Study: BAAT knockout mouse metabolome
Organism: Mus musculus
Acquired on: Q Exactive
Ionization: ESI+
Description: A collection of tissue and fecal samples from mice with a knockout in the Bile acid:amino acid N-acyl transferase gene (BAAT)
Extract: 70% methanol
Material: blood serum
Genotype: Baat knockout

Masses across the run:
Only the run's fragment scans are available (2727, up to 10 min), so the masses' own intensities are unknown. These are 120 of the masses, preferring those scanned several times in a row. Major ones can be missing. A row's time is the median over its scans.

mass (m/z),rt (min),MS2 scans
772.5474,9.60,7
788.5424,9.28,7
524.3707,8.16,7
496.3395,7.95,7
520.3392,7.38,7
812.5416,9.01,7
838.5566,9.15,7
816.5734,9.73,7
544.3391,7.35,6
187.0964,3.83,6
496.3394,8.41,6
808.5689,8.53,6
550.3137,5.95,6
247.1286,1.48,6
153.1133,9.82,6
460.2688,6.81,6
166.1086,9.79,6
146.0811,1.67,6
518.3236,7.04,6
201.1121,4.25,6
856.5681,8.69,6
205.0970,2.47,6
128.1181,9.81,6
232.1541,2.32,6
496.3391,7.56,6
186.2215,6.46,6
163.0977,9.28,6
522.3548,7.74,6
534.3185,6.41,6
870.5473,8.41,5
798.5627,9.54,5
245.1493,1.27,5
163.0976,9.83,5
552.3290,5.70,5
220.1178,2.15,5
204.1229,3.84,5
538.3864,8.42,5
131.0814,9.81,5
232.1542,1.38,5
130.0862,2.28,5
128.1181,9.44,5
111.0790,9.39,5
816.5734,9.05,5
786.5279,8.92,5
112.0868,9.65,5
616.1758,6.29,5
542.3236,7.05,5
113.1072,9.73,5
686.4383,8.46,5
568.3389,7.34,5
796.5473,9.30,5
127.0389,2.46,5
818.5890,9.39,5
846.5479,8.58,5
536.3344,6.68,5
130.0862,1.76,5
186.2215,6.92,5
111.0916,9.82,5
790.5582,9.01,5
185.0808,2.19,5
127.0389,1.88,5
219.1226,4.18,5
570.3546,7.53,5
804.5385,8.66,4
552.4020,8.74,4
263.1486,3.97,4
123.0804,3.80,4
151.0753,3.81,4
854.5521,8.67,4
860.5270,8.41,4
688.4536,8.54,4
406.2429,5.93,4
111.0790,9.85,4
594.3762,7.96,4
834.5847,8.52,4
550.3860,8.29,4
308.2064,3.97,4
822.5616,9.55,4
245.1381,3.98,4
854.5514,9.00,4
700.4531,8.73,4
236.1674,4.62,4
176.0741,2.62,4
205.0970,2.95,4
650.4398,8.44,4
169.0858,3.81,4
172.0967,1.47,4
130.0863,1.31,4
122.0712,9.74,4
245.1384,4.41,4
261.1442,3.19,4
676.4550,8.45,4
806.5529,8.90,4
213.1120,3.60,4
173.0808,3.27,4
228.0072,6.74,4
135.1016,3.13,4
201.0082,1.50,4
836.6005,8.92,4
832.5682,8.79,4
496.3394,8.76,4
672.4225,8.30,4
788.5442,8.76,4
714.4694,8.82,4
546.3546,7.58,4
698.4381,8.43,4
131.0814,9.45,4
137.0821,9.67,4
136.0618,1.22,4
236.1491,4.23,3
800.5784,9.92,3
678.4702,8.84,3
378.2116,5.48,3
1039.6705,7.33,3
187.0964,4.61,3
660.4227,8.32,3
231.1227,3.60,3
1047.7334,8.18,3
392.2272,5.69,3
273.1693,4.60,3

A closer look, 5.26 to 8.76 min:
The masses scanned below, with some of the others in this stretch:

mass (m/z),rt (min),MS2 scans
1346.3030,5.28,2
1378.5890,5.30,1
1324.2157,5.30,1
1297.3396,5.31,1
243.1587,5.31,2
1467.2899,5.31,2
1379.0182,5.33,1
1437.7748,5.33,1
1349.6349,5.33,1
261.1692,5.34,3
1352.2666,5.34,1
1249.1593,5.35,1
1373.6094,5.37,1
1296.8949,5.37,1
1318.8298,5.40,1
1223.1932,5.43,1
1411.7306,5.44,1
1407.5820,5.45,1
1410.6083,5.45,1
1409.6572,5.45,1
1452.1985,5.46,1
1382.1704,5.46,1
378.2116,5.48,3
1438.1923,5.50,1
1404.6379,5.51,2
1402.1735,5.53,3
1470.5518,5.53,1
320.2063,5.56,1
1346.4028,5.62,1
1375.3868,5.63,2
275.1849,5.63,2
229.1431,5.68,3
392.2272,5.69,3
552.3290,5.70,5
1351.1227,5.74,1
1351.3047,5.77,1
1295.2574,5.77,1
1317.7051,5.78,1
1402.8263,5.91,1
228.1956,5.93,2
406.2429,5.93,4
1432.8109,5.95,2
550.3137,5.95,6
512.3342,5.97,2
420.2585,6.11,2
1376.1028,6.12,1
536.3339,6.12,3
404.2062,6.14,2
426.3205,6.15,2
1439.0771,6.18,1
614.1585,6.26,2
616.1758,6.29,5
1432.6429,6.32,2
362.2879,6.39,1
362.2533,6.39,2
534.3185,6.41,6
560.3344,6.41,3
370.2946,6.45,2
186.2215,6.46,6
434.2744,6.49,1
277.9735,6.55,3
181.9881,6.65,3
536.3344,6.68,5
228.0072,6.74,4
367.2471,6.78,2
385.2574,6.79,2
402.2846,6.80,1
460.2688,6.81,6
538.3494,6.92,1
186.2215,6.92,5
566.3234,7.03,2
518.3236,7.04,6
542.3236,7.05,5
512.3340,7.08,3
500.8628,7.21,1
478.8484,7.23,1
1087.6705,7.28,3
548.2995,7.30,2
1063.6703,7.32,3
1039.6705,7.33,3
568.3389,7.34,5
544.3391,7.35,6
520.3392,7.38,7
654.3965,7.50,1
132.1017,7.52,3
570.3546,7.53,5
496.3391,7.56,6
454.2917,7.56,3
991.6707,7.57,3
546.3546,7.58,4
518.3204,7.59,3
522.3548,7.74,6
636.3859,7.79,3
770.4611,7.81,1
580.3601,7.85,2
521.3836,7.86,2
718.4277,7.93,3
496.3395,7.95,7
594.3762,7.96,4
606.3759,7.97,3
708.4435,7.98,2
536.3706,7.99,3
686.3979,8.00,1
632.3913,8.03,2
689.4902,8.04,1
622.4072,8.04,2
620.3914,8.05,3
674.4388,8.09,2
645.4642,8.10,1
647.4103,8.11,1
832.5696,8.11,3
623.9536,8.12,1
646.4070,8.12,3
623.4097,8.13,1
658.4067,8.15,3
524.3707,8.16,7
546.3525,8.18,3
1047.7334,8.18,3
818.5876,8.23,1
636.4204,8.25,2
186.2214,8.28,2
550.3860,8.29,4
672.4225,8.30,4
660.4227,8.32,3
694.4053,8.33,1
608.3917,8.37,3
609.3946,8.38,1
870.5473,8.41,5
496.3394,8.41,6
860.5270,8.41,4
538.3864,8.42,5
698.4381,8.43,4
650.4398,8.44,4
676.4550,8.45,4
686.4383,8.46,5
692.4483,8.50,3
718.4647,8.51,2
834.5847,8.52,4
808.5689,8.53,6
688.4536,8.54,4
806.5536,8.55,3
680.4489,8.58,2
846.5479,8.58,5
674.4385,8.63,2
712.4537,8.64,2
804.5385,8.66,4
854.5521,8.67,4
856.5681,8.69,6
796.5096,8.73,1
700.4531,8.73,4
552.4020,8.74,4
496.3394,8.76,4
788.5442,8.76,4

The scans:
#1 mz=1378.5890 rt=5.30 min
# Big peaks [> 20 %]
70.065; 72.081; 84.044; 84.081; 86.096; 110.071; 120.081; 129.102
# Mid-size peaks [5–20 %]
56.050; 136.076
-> Fragments with one fitting formula: 136.076 C8H10NO+, 129.102 C6H13N2O+, 120.081 C8H10N+, 110.071 C5H8N3+, 86.096 C5H12N+, 84.081 C5H10N+, 84.044 C4H6NO+, 72.081 C4H10N+, 70.065 C4H8N+, 56.050 C3H6N+.

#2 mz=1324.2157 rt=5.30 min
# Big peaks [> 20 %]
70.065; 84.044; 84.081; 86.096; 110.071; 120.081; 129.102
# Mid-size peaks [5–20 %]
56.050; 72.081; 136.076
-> Fragments with one fitting formula: 136.076 C8H10NO+, 129.102 C6H13N2O+, 120.081 C8H10N+, 110.071 C5H8N3+, 86.096 C5H12N+, 84.081 C5H10N+, 84.044 C4H6NO+, 72.081 C4H10N+, 70.065 C4H8N+, 56.050 C3H6N+.

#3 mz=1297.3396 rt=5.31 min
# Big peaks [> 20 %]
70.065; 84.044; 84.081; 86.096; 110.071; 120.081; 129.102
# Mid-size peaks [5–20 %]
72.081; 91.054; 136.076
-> Fragments with one fitting formula: 136.076 C8H10NO+, 129.102 C6H13N2O+, 120.081 C8H10N+, 110.071 C5H8N3+, 91.054 C7H7+, 86.096 C5H12N+, 84.081 C5H10N+, 84.044 C4H6NO+, 72.081 C4H10N+, 70.065 C4H8N+.

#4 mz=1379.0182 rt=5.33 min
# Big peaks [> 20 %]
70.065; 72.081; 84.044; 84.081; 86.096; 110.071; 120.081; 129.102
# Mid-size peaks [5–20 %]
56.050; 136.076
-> Fragments with one fitting formula: 136.076 C8H10NO+, 129.102 C6H13N2O+, 120.081 C8H10N+, 110.071 C5H8N3+, 86.096 C5H12N+, 84.081 C5H10N+, 84.044 C4H6NO+, 72.081 C4H10N+, 70.065 C4H8N+, 56.050 C3H6N+.

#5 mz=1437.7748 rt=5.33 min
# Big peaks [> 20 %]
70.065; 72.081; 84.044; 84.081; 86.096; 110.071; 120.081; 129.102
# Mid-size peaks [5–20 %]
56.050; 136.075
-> Fragments with one fitting formula: 136.075 C8H10NO+, 129.102 C6H13N2O+, 120.081 C8H10N+, 110.071 C5H8N3+, 86.096 C5H12N+, 84.081 C5H10N+, 84.044 C4H6NO+, 72.081 C4H10N+, 70.065 C4H8N+, 56.050 C3H6N+.

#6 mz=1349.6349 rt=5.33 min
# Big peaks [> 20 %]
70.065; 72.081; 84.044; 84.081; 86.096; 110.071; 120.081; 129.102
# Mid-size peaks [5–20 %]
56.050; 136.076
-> Fragments with one fitting formula: 136.076 C8H10NO+, 129.102 C6H13N2O+, 120.081 C8H10N+, 110.071 C5H8N3+, 86.096 C5H12N+, 84.081 C5H10N+, 84.044 C4H6NO+, 72.081 C4H10N+, 70.065 C4H8N+, 56.050 C3H6N+.

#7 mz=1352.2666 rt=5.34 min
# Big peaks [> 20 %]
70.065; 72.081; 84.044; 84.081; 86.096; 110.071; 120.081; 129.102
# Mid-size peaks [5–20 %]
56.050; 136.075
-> Fragments with one fitting formula: 136.075 C8H10NO+, 129.102 C6H13N2O+, 120.081 C8H10N+, 110.071 C5H8N3+, 86.096 C5H12N+, 84.081 C5H10N+, 84.044 C4H6NO+, 72.081 C4H10N+, 70.065 C4H8N+, 56.050 C3H6N+.

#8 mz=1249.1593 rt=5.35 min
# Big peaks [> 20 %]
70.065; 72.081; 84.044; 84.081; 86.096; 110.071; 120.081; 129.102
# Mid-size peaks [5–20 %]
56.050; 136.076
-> Fragments with one fitting formula: 136.076 C8H10NO+, 129.102 C6H13N2O+, 120.081 C8H10N+, 110.071 C5H8N3+, 86.096 C5H12N+, 84.081 C5H10N+, 84.044 C4H6NO+, 72.081 C4H10N+, 70.065 C4H8N+, 56.050 C3H6N+.

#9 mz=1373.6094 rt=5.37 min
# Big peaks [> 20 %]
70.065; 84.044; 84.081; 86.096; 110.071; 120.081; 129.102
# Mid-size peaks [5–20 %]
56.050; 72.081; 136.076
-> Fragments with one fitting formula: 136.076 C8H10NO+, 129.102 C6H13N2O+, 120.081 C8H10N+, 110.071 C5H8N3+, 86.096 C5H12N+, 84.081 C5H10N+, 84.044 C4H6NO+, 72.081 C4H10N+, 70.065 C4H8N+, 56.050 C3H6N+.

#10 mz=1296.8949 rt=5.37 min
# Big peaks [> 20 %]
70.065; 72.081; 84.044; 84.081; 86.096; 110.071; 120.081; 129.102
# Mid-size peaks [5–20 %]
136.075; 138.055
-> Fragments with one fitting formula: 138.055 C7H8NO2+, 136.075 C8H10NO+, 129.102 C6H13N2O+, 120.081 C8H10N+, 110.071 C5H8N3+, 86.096 C5H12N+, 84.081 C5H10N+, 84.044 C4H6NO+, 72.081 C4H10N+, 70.065 C4H8N+.

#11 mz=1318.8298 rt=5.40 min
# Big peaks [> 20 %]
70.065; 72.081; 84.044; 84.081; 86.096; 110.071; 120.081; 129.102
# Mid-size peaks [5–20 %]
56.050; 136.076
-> Fragments with one fitting formula: 136.076 C8H10NO+, 129.102 C6H13N2O+, 120.081 C8H10N+, 110.071 C5H8N3+, 86.096 C5H12N+, 84.081 C5H10N+, 84.044 C4H6NO+, 72.081 C4H10N+, 70.065 C4H8N+, 56.050 C3H6N+.

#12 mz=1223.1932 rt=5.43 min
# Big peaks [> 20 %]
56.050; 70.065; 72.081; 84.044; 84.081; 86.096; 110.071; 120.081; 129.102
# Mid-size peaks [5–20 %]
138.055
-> Fragments with one fitting formula: 138.055 C7H8NO2+, 129.102 C6H13N2O+, 120.081 C8H10N+, 110.071 C5H8N3+, 86.096 C5H12N+, 84.081 C5H10N+, 84.044 C4H6NO+, 72.081 C4H10N+, 70.065 C4H8N+, 56.050 C3H6N+.

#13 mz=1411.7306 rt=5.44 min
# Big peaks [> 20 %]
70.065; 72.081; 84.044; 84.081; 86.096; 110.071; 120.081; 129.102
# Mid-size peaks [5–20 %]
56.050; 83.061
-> Fragments with one fitting formula: 129.102 C6H13N2O+, 120.081 C8H10N+, 110.071 C5H8N3+, 86.096 C5H12N+, 84.081 C5H10N+, 84.044 C4H6NO+, 83.061 C4H7N2+, 72.081 C4H10N+, 70.065 C4H8N+, 56.050 C3H6N+.

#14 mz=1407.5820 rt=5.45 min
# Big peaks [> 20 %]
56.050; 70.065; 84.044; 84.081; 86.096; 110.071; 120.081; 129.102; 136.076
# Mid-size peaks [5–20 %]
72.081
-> Fragments with one fitting formula: 136.076 C8H10NO+, 129.102 C6H13N2O+, 120.081 C8H10N+, 110.071 C5H8N3+, 86.096 C5H12N+, 84.081 C5H10N+, 84.044 C4H6NO+, 72.081 C4H10N+, 70.065 C4H8N+, 56.050 C3H6N+.

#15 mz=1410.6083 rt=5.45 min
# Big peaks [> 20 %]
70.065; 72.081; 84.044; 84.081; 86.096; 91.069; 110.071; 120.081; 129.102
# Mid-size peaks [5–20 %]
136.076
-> Fragments with one fitting formula: 136.076 C8H10NO+, 129.102 C6H13N2O+, 120.081 C8H10N+, 110.071 C5H8N3+, 86.096 C5H12N+, 84.081 C5H10N+, 84.044 C4H6NO+, 72.081 C4H10N+, 70.065 C4H8N+.

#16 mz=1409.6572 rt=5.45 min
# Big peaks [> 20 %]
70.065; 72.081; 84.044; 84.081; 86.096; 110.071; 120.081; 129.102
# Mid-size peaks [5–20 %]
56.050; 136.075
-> Fragments with one fitting formula: 136.075 C8H10NO+, 129.102 C6H13N2O+, 120.081 C8H10N+, 110.071 C5H8N3+, 86.096 C5H12N+, 84.081 C5H10N+, 84.044 C4H6NO+, 72.081 C4H10N+, 70.065 C4H8N+, 56.050 C3H6N+.

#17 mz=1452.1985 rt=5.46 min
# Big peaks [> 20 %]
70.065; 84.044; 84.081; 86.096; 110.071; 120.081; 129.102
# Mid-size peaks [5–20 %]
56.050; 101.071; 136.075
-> Fragments with one fitting formula: 136.075 C8H10NO+, 129.102 C6H13N2O+, 120.081 C8H10N+, 110.071 C5H8N3+, 101.071 C4H9N2O+, 86.096 C5H12N+, 84.081 C5H10N+, 84.044 C4H6NO+, 70.065 C4H8N+, 56.050 C3H6N+.

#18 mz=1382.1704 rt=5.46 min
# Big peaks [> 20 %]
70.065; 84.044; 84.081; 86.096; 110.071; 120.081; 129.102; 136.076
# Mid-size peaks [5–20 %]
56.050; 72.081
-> Fragments with one fitting formula: 136.076 C8H10NO+, 129.102 C6H13N2O+, 120.081 C8H10N+, 110.071 C5H8N3+, 86.096 C5H12N+, 84.081 C5H10N+, 84.044 C4H6NO+, 72.081 C4H10N+, 70.065 C4H8N+, 56.050 C3H6N+.

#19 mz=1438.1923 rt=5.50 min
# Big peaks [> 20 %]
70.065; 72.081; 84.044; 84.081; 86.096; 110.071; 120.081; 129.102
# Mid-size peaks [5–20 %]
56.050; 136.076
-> Fragments with one fitting formula: 136.076 C8H10NO+, 129.102 C6H13N2O+, 120.081 C8H10N+, 110.071 C5H8N3+, 86.096 C5H12N+, 84.081 C5H10N+, 84.044 C4H6NO+, 72.081 C4H10N+, 70.065 C4H8N+, 56.050 C3H6N+.

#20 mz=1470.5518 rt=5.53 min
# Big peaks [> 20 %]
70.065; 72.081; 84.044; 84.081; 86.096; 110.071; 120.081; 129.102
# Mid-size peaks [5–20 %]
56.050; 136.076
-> Fragments with one fitting formula: 136.076 C8H10NO+, 129.102 C6H13N2O+, 120.081 C8H10N+, 110.071 C5H8N3+, 86.096 C5H12N+, 84.081 C5H10N+, 84.044 C4H6NO+, 72.081 C4H10N+, 70.065 C4H8N+, 56.050 C3H6N+.

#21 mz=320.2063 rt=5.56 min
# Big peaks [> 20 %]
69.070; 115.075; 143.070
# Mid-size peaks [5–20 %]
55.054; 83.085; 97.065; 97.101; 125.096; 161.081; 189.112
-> The ion is C15H30NO6+.
Peak formulas, by exact mass: 189.112 = C9H17O4+; 161.081 = C7H13O4+; 143.070 = C7H11O3+; 125.096 = C8H13O+; 115.075 = C6H11O2+; 97.101 = C7H13+; 97.065 = C6H9O+; 83.085 = C6H11+; 69.070 = C5H9+; 55.054 = C4H7+

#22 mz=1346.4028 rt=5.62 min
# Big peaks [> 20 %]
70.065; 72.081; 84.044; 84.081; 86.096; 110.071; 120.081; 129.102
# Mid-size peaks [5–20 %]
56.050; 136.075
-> Fragments with one fitting formula: 136.075 C8H10NO+, 129.102 C6H13N2O+, 120.081 C8H10N+, 110.071 C5H8N3+, 86.096 C5H12N+, 84.081 C5H10N+, 84.044 C4H6NO+, 72.081 C4H10N+, 70.065 C4H8N+, 56.050 C3H6N+.

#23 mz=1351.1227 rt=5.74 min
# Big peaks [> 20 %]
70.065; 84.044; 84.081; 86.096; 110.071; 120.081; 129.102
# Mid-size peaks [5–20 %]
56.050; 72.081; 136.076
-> Fragments with one fitting formula: 136.076 C8H10NO+, 129.102 C6H13N2O+, 120.081 C8H10N+, 110.071 C5H8N3+, 86.096 C5H12N+, 84.081 C5H10N+, 84.044 C4H6NO+, 72.081 C4H10N+, 70.065 C4H8N+, 56.050 C3H6N+.

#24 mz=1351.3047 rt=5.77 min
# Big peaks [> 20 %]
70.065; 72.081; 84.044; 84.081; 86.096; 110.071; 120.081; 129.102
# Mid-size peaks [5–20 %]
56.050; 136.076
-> Fragments with one fitting formula: 136.076 C8H10NO+, 129.102 C6H13N2O+, 120.081 C8H10N+, 110.071 C5H8N3+, 86.096 C5H12N+, 84.081 C5H10N+, 84.044 C4H6NO+, 72.081 C4H10N+, 70.065 C4H8N+, 56.050 C3H6N+.

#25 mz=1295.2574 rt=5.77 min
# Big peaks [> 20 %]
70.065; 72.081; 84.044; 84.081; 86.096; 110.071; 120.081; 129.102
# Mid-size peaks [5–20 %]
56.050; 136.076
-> Fragments with one fitting formula: 136.076 C8H10NO+, 129.102 C6H13N2O+, 120.081 C8H10N+, 110.071 C5H8N3+, 86.096 C5H12N+, 84.081 C5H10N+, 84.044 C4H6NO+, 72.081 C4H10N+, 70.065 C4H8N+, 56.050 C3H6N+.

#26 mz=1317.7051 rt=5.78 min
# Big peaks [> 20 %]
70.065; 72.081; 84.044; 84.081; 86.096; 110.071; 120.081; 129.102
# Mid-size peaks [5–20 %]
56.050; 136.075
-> Fragments with one fitting formula: 136.075 C8H10NO+, 129.102 C6H13N2O+, 120.081 C8H10N+, 110.071 C5H8N3+, 86.096 C5H12N+, 84.081 C5H10N+, 84.044 C4H6NO+, 72.081 C4H10N+, 70.065 C4H8N+, 56.050 C3H6N+.

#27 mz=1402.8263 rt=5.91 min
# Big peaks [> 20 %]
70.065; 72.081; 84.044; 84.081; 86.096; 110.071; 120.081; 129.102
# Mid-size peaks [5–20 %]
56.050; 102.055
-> Fragments with one fitting formula: 129.102 C6H13N2O+, 120.081 C8H10N+, 110.071 C5H8N3+, 102.055 C4H8NO2+, 86.096 C5H12N+, 84.081 C5H10N+, 84.044 C4H6NO+, 72.081 C4H10N+, 70.065 C4H8N+, 56.050 C3H6N+.

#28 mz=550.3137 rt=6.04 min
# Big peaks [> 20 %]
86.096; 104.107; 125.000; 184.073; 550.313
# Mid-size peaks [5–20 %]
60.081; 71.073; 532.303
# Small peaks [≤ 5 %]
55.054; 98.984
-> The ion is C26H49NO9P+. Likely class: Glycerophospholipids.
Peak formulas, by exact mass: 550.313 = C26H49NO9P+ (precursor); 532.303 = C26H47NO8P+; 184.073 = C5H15NO4P+; 125.000 = C2H6O4P+; 104.107 = C5H14NO+; 86.096 = C5H12N+; 60.081 = C3H10N+

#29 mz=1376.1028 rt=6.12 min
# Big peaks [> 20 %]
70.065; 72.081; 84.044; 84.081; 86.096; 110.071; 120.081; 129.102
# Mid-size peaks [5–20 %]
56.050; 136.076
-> Fragments with one fitting formula: 129.102 C6H13N2O+, 120.081 C8H10N+, 110.071 C5H8N3+, 86.096 C5H12N+, 84.081 C5H10N+, 84.044 C4H6NO+, 72.081 C4H10N+, 70.065 C4H8N+, 56.050 C3H6N+.

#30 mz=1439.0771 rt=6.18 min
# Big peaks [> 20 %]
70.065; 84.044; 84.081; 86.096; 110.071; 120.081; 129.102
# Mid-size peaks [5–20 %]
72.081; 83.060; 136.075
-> Fragments with one fitting formula: 136.075 C8H10NO+, 129.102 C6H13N2O+, 120.081 C8H10N+, 110.071 C5H8N3+, 86.096 C5H12N+, 84.081 C5H10N+, 84.044 C4H6NO+, 83.060 C4H7N2+, 72.081 C4H10N+, 70.065 C4H8N+.

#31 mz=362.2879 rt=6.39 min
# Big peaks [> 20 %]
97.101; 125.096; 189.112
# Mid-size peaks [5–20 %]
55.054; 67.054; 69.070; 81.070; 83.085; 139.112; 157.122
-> Ion C19H40NO5+, likely [M+NH4]+ of C19H36O5; structure open.
Peak formulas, by exact mass: 189.112 = C9H17O4+; 157.122 = C9H17O2+; 139.112 = C9H15O+; 125.096 = C8H13O+; 97.101 = C7H13+; 83.085 = C6H11+; 81.070 = C6H9+; 69.070 = C5H9+; 67.054 = C5H7+; 55.054 = C4H7+
Structure candidates for C19H36O5 [M+NH4]+, most likely first: 9-(10-hydroxydecoxy)-9-oxononanoic acid, O=C(O)CCCCCCCC(=O)OCCCCCCCCCCO, p=0.44; 10-(9-hydroxynonoxy)-10-oxodecanoic acid, O=C(O)CCCCCCCCC(=O)OCCCCCCCCCO, p=0.09; O=C(O)CCCCCCCCCOC(=O)CCCCCCCCO (in silico), p=0.03; not listed, p=0.44

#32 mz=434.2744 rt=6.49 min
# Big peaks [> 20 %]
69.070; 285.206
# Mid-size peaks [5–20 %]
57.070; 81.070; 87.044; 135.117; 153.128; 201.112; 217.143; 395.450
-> Ion C21H40NO8+, likely [M+NH4]+ of C21H36O8; structure open.
Peak formulas, by exact mass: 285.206 = C16H29O4+; 217.143 = C11H21O4+; 201.112 = C10H17O4+; 153.128 = C10H17O+; 135.117 = C10H15+; 87.044 = C4H7O2+; 81.070 = C6H9+; 69.070 = C5H9+; 57.070 = C4H9+
Structure candidates for C21H36O8 [M+NH4]+, most likely first: CC(C)(COC(=O)CCCCCCCCCC(=O)O)COC(=O)CCCC(=O)O (in silico), p=0.11; not listed, p=0.89

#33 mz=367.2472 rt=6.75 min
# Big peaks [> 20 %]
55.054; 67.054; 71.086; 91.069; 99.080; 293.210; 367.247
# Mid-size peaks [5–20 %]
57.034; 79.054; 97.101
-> The ion is C21H35O5+.
Peak formulas, by exact mass: 367.247 = C21H35O5+ (precursor); 293.210 = C18H29O3+; 99.080 = C6H11O+; 97.101 = C7H13+; 79.054 = C6H7+; 71.086 = C5H11+; 67.054 = C5H7+; 57.034 = C3H5O+; 55.054 = C4H7+

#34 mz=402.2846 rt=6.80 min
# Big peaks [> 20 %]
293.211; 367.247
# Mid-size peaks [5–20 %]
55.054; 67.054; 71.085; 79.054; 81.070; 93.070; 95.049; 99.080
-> Ion C21H40NO6+, likely [M+NH4]+ of C21H36O6; structure open.
Peak formulas, by exact mass: 367.247 = C21H35O5+; 293.211 = C18H29O3+; 99.080 = C6H11O+; 95.049 = C6H7O+; 93.070 = C7H9+; 81.070 = C6H9+; 79.054 = C6H7+; 71.085 = C5H11+; 67.054 = C5H7+; 55.054 = C4H7+

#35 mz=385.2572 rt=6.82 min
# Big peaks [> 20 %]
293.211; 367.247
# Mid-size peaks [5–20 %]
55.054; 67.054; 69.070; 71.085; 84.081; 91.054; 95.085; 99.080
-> Elutes with scan 34, and the two masses fit one molecule, C21H36O6, as [M+NH4]+ there and [M+H]+ here. The ion is then C21H37O6+.
Peak formulas, by exact mass: 367.247 = C21H35O5+; 293.211 = C18H29O3+; 99.080 = C6H11O+; 95.085 = C7H11+; 91.054 = C7H7+; 71.085 = C5H11+; 69.070 = C5H9+; 67.054 = C5H7+; 55.054 = C4H7+

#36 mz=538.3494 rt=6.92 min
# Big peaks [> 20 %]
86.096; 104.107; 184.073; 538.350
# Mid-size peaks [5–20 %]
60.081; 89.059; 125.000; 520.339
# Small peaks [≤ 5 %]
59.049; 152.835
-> [M+H]+ of LPC 18:1;O, C26H52NO8P.
Peak formulas, by exact mass: 538.350 = C26H53NO8P+ (precursor); 520.339 = C26H51NO7P+; 184.073 = C5H15NO4P+; 125.000 = C2H6O4P+; 104.107 = C5H14NO+; 89.059 = C4H9O2+; 86.096 = C5H12N+; 60.081 = C3H10N+

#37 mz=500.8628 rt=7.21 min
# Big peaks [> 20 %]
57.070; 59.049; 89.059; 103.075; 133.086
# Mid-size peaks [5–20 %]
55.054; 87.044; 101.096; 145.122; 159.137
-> Fragments with one fitting formula: 159.137 C9H19O2+, 145.122 C8H17O2+, 133.086 C6H13O3+, 103.075 C5H11O2+, 101.096 C6H13O+, 89.059 C4H9O2+, 87.044 C4H7O2+, 59.049 C3H7O+, 57.070 C4H9+, 55.054 C4H7+.

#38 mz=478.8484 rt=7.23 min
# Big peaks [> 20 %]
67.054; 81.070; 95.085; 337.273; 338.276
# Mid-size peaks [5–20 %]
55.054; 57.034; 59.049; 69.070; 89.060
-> Fragments with one fitting formula: 95.085 C7H11+, 89.060 C4H9O2+, 81.070 C6H9+, 69.070 C5H9+, 67.054 C5H7+, 59.049 C3H7O+, 57.034 C3H5O+, 55.054 C4H7+.

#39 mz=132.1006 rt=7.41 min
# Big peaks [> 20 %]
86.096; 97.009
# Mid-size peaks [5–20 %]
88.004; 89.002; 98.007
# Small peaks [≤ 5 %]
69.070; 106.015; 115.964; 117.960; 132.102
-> Mass differences fit CH2O2 to 86.096. Fragments with one fitting formula: 86.096 C5H12N+.

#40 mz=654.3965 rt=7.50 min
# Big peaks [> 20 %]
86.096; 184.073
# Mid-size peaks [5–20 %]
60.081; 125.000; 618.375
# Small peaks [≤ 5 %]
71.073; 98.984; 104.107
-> Tentative formulas, best first: C31H61NO11P+, score 0.64; C36H57NNaO8+, score 0.30. Under C31H61NO11P+: fragment formulas: 618.375 C31H57NO9P+, 184.073 C5H15NO4P+, 125.000 C2H6O4P+, 86.096 C5H12N+, 60.081 C3H10N+. Mass differences fit 2 H2O to 618.375.

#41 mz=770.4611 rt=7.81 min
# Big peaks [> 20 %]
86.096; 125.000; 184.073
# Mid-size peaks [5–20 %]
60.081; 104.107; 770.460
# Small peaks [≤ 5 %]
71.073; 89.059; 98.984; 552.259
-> Fragments with one fitting formula: 104.107 C5H14NO+, 86.096 C5H12N+, 60.081 C3H10N+.

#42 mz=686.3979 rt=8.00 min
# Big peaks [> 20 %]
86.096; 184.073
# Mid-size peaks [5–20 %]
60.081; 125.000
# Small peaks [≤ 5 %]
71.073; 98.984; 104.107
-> Tentative formulas, best first: C35H57N3NaO9+, score 0.20. Fragments with one fitting formula: 86.096 C5H12N+, 60.081 C3H10N+.

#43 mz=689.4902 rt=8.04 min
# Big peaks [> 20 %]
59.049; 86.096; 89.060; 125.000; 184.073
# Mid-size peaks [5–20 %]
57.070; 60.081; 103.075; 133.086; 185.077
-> Fragments with one fitting formula: 133.086 C6H13O3+, 103.075 C5H11O2+, 89.060 C4H9O2+, 86.096 C5H12N+, 60.081 C3H10N+, 59.049 C3H7O+, 57.070 C4H9+.

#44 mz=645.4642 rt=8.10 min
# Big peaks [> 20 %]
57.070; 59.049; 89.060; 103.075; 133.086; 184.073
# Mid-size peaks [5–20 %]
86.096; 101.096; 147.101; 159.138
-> Fragments with one fitting formula: 159.138 C9H19O2+, 147.101 C7H15O3+, 133.086 C6H13O3+, 103.075 C5H11O2+, 101.096 C6H13O+, 89.060 C4H9O2+, 86.096 C5H12N+, 59.049 C3H7O+, 57.070 C4H9+.

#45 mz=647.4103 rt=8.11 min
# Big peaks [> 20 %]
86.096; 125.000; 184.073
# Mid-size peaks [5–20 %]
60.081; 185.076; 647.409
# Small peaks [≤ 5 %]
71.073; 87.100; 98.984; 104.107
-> Fragments with one fitting formula: 86.096 C5H12N+, 60.081 C3H10N+.

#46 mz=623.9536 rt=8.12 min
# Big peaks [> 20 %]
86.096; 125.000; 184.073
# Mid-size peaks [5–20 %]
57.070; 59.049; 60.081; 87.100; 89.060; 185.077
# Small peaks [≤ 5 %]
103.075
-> Fragments with one fitting formula: 89.060 C4H9O2+, 86.096 C5H12N+, 60.081 C3H10N+, 59.049 C3H7O+, 57.070 C4H9+.

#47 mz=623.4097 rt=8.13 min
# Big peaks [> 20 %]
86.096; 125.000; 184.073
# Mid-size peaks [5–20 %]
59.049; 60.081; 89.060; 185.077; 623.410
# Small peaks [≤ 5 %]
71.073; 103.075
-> Fragments with one fitting formula: 89.060 C4H9O2+, 86.096 C5H12N+, 60.081 C3H10N+, 59.049 C3H7O+.

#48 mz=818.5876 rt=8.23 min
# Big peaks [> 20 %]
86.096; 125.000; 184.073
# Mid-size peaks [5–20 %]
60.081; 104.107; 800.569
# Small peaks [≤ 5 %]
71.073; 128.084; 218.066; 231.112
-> Tentatively the lipid PC 36:2;O2 (C44H84NO10P, [M+H]+).
Peak formulas, by exact mass: 184.073 = C5H15NO4P+; 125.000 = C2H6O4P+; 104.107 = C5H14NO+; 86.096 = C5H12N+; 60.081 = C3H10N+

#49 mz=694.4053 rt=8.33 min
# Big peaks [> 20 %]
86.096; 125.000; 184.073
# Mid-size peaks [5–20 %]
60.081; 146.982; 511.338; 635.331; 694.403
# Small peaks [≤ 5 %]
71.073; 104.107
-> Best ion formula, uncertain: C35H62NNaO9P+.
Peak formulas, by exact mass: 694.403 = C35H62NNaO9P+ (precursor); 635.331 = C32H53NaO9P+; 146.982 = C2H5NaO4P+; 86.096 = C5H12N+; 60.081 = C3H10N+

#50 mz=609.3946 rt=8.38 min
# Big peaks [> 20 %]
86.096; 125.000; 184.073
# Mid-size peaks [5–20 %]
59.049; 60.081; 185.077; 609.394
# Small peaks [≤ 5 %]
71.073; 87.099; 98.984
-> Tentatively the lipid PC 22:1;O (C30H58NO9P, [M+H]+). The selected precursor is its M+1 isotope peak.

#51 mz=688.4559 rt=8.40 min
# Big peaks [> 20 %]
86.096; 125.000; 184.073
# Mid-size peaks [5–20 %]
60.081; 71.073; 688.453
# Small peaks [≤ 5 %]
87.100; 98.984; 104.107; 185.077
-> Best ion formula, uncertain: C36H67NO9P+. Likely class: Glycerophospholipids.
Peak formulas, by exact mass: 688.453 = C36H67NO9P+ (precursor); 184.073 = C5H15NO4P+; 125.000 = C2H6O4P+; 86.096 = C5H12N+; 60.081 = C3H10N+

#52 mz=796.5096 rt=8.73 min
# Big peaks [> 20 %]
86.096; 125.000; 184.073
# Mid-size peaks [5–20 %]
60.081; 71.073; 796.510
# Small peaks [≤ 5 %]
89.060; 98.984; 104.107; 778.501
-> Fragments with one fitting formula: 86.096 C5H12N+, 60.081 C3H10N+.

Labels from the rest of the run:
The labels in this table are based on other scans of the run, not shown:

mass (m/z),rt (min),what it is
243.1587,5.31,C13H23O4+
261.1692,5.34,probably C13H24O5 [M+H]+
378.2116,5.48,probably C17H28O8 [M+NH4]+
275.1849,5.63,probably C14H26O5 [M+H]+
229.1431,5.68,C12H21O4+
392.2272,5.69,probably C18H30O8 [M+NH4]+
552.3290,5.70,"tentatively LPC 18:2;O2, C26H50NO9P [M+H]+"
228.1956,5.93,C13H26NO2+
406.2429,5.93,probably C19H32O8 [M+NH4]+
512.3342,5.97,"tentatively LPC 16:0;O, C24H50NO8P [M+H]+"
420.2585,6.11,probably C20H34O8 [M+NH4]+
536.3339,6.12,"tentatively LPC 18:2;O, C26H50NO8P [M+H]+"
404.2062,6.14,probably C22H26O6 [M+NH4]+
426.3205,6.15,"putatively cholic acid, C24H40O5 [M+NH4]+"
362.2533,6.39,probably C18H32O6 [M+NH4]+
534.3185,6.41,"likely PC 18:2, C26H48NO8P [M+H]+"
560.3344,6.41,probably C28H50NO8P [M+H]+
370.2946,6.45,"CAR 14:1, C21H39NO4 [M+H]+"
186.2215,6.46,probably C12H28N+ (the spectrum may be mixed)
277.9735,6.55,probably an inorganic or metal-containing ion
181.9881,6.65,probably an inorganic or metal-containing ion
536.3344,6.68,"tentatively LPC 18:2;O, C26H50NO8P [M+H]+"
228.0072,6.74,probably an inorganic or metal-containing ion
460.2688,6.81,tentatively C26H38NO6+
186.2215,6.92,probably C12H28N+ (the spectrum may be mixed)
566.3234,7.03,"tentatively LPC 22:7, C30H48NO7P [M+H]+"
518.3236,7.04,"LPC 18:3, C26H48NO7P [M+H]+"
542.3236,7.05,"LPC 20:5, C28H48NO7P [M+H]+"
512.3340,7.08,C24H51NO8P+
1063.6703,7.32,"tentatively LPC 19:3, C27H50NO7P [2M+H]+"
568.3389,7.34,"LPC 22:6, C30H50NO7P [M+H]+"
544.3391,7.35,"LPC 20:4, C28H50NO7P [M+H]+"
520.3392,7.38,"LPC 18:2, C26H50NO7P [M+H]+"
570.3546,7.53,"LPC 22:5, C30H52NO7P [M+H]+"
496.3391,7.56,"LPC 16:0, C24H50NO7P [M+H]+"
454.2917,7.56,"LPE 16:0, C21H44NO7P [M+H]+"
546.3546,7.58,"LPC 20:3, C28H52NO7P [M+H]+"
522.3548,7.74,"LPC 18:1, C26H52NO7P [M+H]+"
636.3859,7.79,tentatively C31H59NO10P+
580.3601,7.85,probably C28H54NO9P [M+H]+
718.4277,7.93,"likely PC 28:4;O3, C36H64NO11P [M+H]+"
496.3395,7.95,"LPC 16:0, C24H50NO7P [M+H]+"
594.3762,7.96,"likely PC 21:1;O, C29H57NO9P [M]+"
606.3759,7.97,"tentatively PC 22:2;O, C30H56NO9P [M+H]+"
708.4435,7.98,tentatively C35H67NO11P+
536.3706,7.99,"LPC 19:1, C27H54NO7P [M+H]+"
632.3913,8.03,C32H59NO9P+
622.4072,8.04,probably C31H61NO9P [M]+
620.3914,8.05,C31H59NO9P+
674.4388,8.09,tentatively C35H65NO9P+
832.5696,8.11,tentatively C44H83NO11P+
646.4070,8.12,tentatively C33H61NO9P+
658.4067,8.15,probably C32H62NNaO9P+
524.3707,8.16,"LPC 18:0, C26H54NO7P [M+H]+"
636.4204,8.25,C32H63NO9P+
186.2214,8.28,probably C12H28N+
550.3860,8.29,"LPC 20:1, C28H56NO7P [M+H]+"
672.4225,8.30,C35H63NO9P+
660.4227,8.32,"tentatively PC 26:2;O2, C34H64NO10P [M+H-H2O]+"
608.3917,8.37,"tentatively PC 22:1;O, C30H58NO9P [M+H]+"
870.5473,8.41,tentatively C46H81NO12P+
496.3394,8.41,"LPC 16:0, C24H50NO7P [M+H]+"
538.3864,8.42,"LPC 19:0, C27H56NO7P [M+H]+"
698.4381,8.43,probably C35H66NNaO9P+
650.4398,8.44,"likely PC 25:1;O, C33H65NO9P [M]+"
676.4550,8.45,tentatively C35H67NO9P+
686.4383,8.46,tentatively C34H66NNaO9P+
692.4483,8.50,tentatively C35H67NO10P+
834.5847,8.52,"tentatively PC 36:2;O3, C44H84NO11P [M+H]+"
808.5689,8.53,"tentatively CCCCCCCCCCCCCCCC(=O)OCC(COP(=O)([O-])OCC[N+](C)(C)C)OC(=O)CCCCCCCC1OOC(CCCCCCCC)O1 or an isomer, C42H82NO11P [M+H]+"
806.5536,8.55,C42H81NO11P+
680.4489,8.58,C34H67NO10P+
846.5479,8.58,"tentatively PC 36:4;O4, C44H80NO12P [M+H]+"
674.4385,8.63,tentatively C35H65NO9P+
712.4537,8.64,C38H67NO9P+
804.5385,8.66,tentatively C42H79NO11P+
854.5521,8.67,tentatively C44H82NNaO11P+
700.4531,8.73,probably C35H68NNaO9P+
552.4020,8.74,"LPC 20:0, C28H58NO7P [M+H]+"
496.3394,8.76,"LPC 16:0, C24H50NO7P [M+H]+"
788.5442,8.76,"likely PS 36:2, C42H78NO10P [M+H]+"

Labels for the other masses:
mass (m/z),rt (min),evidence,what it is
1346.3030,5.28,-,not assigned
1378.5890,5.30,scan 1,not assigned
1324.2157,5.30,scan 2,not assigned
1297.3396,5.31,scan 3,not assigned
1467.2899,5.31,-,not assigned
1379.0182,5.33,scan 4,not assigned
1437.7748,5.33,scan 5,not assigned
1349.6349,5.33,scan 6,not assigned
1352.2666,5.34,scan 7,not assigned
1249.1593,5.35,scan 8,not assigned
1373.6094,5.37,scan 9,not assigned
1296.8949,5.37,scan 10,not assigned
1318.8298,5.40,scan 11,not assigned
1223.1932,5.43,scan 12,not assigned
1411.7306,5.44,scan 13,not assigned
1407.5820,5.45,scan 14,not assigned
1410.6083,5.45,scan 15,not assigned
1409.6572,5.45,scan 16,not assigned
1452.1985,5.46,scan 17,not assigned
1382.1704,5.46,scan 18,not assigned
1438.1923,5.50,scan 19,not assigned
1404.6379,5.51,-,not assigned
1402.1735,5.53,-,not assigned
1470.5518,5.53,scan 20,not assigned
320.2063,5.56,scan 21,C15H30NO6+
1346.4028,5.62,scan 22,not assigned
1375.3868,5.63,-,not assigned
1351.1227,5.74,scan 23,not assigned
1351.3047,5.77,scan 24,not assigned
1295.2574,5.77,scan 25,not assigned
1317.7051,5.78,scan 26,not assigned
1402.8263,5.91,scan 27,not assigned
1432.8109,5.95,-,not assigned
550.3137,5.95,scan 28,C26H49NO9P+
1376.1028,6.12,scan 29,not assigned
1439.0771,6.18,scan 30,not assigned
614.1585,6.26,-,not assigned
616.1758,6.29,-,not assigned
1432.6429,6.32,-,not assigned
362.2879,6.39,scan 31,probably C19H36O5 [M+NH4]+
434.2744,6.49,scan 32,probably C21H36O8 [M+NH4]+
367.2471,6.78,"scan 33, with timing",probably [M+H-H2O]+ of the molecule that gives 385.2574 (C21H36O6)
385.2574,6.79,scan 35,probably C21H36O6 [M+H]+
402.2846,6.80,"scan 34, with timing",probably [M+NH4]+ of the molecule that gives 385.2574 (C21H36O6)
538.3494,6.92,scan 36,"LPC 18:1;O, C26H52NO8P [M+H]+"
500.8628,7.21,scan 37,not assigned
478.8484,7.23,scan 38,not assigned
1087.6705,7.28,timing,probably [2M+H]+ of the molecule that gives 544.3391 (LPC 20:4)
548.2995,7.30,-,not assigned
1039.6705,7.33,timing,probably [2M+H]+ of the molecule that gives 520.3392 (LPC 18:2)
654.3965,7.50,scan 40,not assigned
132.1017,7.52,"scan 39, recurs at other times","not assigned (perhaps background, or a peak's tail)"
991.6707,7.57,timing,probably [2M+H]+ of the molecule that gives 496.3391 (LPC 16:0)
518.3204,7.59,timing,probably [M+Na]+ of the molecule that gives 496.3391 (LPC 16:0)
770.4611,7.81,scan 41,not assigned
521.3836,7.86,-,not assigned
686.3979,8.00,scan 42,not assigned
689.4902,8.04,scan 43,not assigned
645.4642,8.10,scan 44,not assigned
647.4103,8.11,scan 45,not assigned
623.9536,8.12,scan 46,not assigned
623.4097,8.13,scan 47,not assigned
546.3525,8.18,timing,probably [M+Na]+ of the molecule that gives 524.3707 (LPC 18:0)
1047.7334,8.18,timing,probably [2M+H]+ of the molecule that gives 524.3707 (LPC 18:0)
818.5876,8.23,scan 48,"tentatively PC 36:2;O2, C44H84NO10P [M+H]+"
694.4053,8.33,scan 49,tentatively C35H62NNaO9P+
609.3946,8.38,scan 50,perhaps an isotope peak of C30H59NO9P+
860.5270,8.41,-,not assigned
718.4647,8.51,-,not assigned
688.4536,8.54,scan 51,tentatively C36H67NO9P+
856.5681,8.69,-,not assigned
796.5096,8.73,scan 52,not assigned

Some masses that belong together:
- At 6.79 min, 3 masses probably come from one molecule, C21H36O6: 385.2574 [M+H]+, 402.2846 [M+NH4]+ and 367.2471 [M+H-H2O]+.
- At 7.35 min, 2 masses probably come from one molecule, LPC 20:4 (C28H50NO7P): 544.3391 [M+H]+ and 1087.6705 [2M+H]+.
- At 7.38 min, 2 masses probably come from one molecule, LPC 18:2 (C26H50NO7P): 520.3392 [M+H]+ and 1039.6705 [2M+H]+.
- At 7.56 min, 3 masses probably come from one molecule, LPC 16:0 (C24H50NO7P): 496.3391 [M+H]+, 518.3204 [M+Na]+ and 991.6707 [2M+H]+.
- At 8.16 min, 3 masses probably come from one molecule, LPC 18:0 (C26H54NO7P): 524.3707 [M+H]+, 546.3525 [M+Na]+ and 1047.7334 [2M+H]+.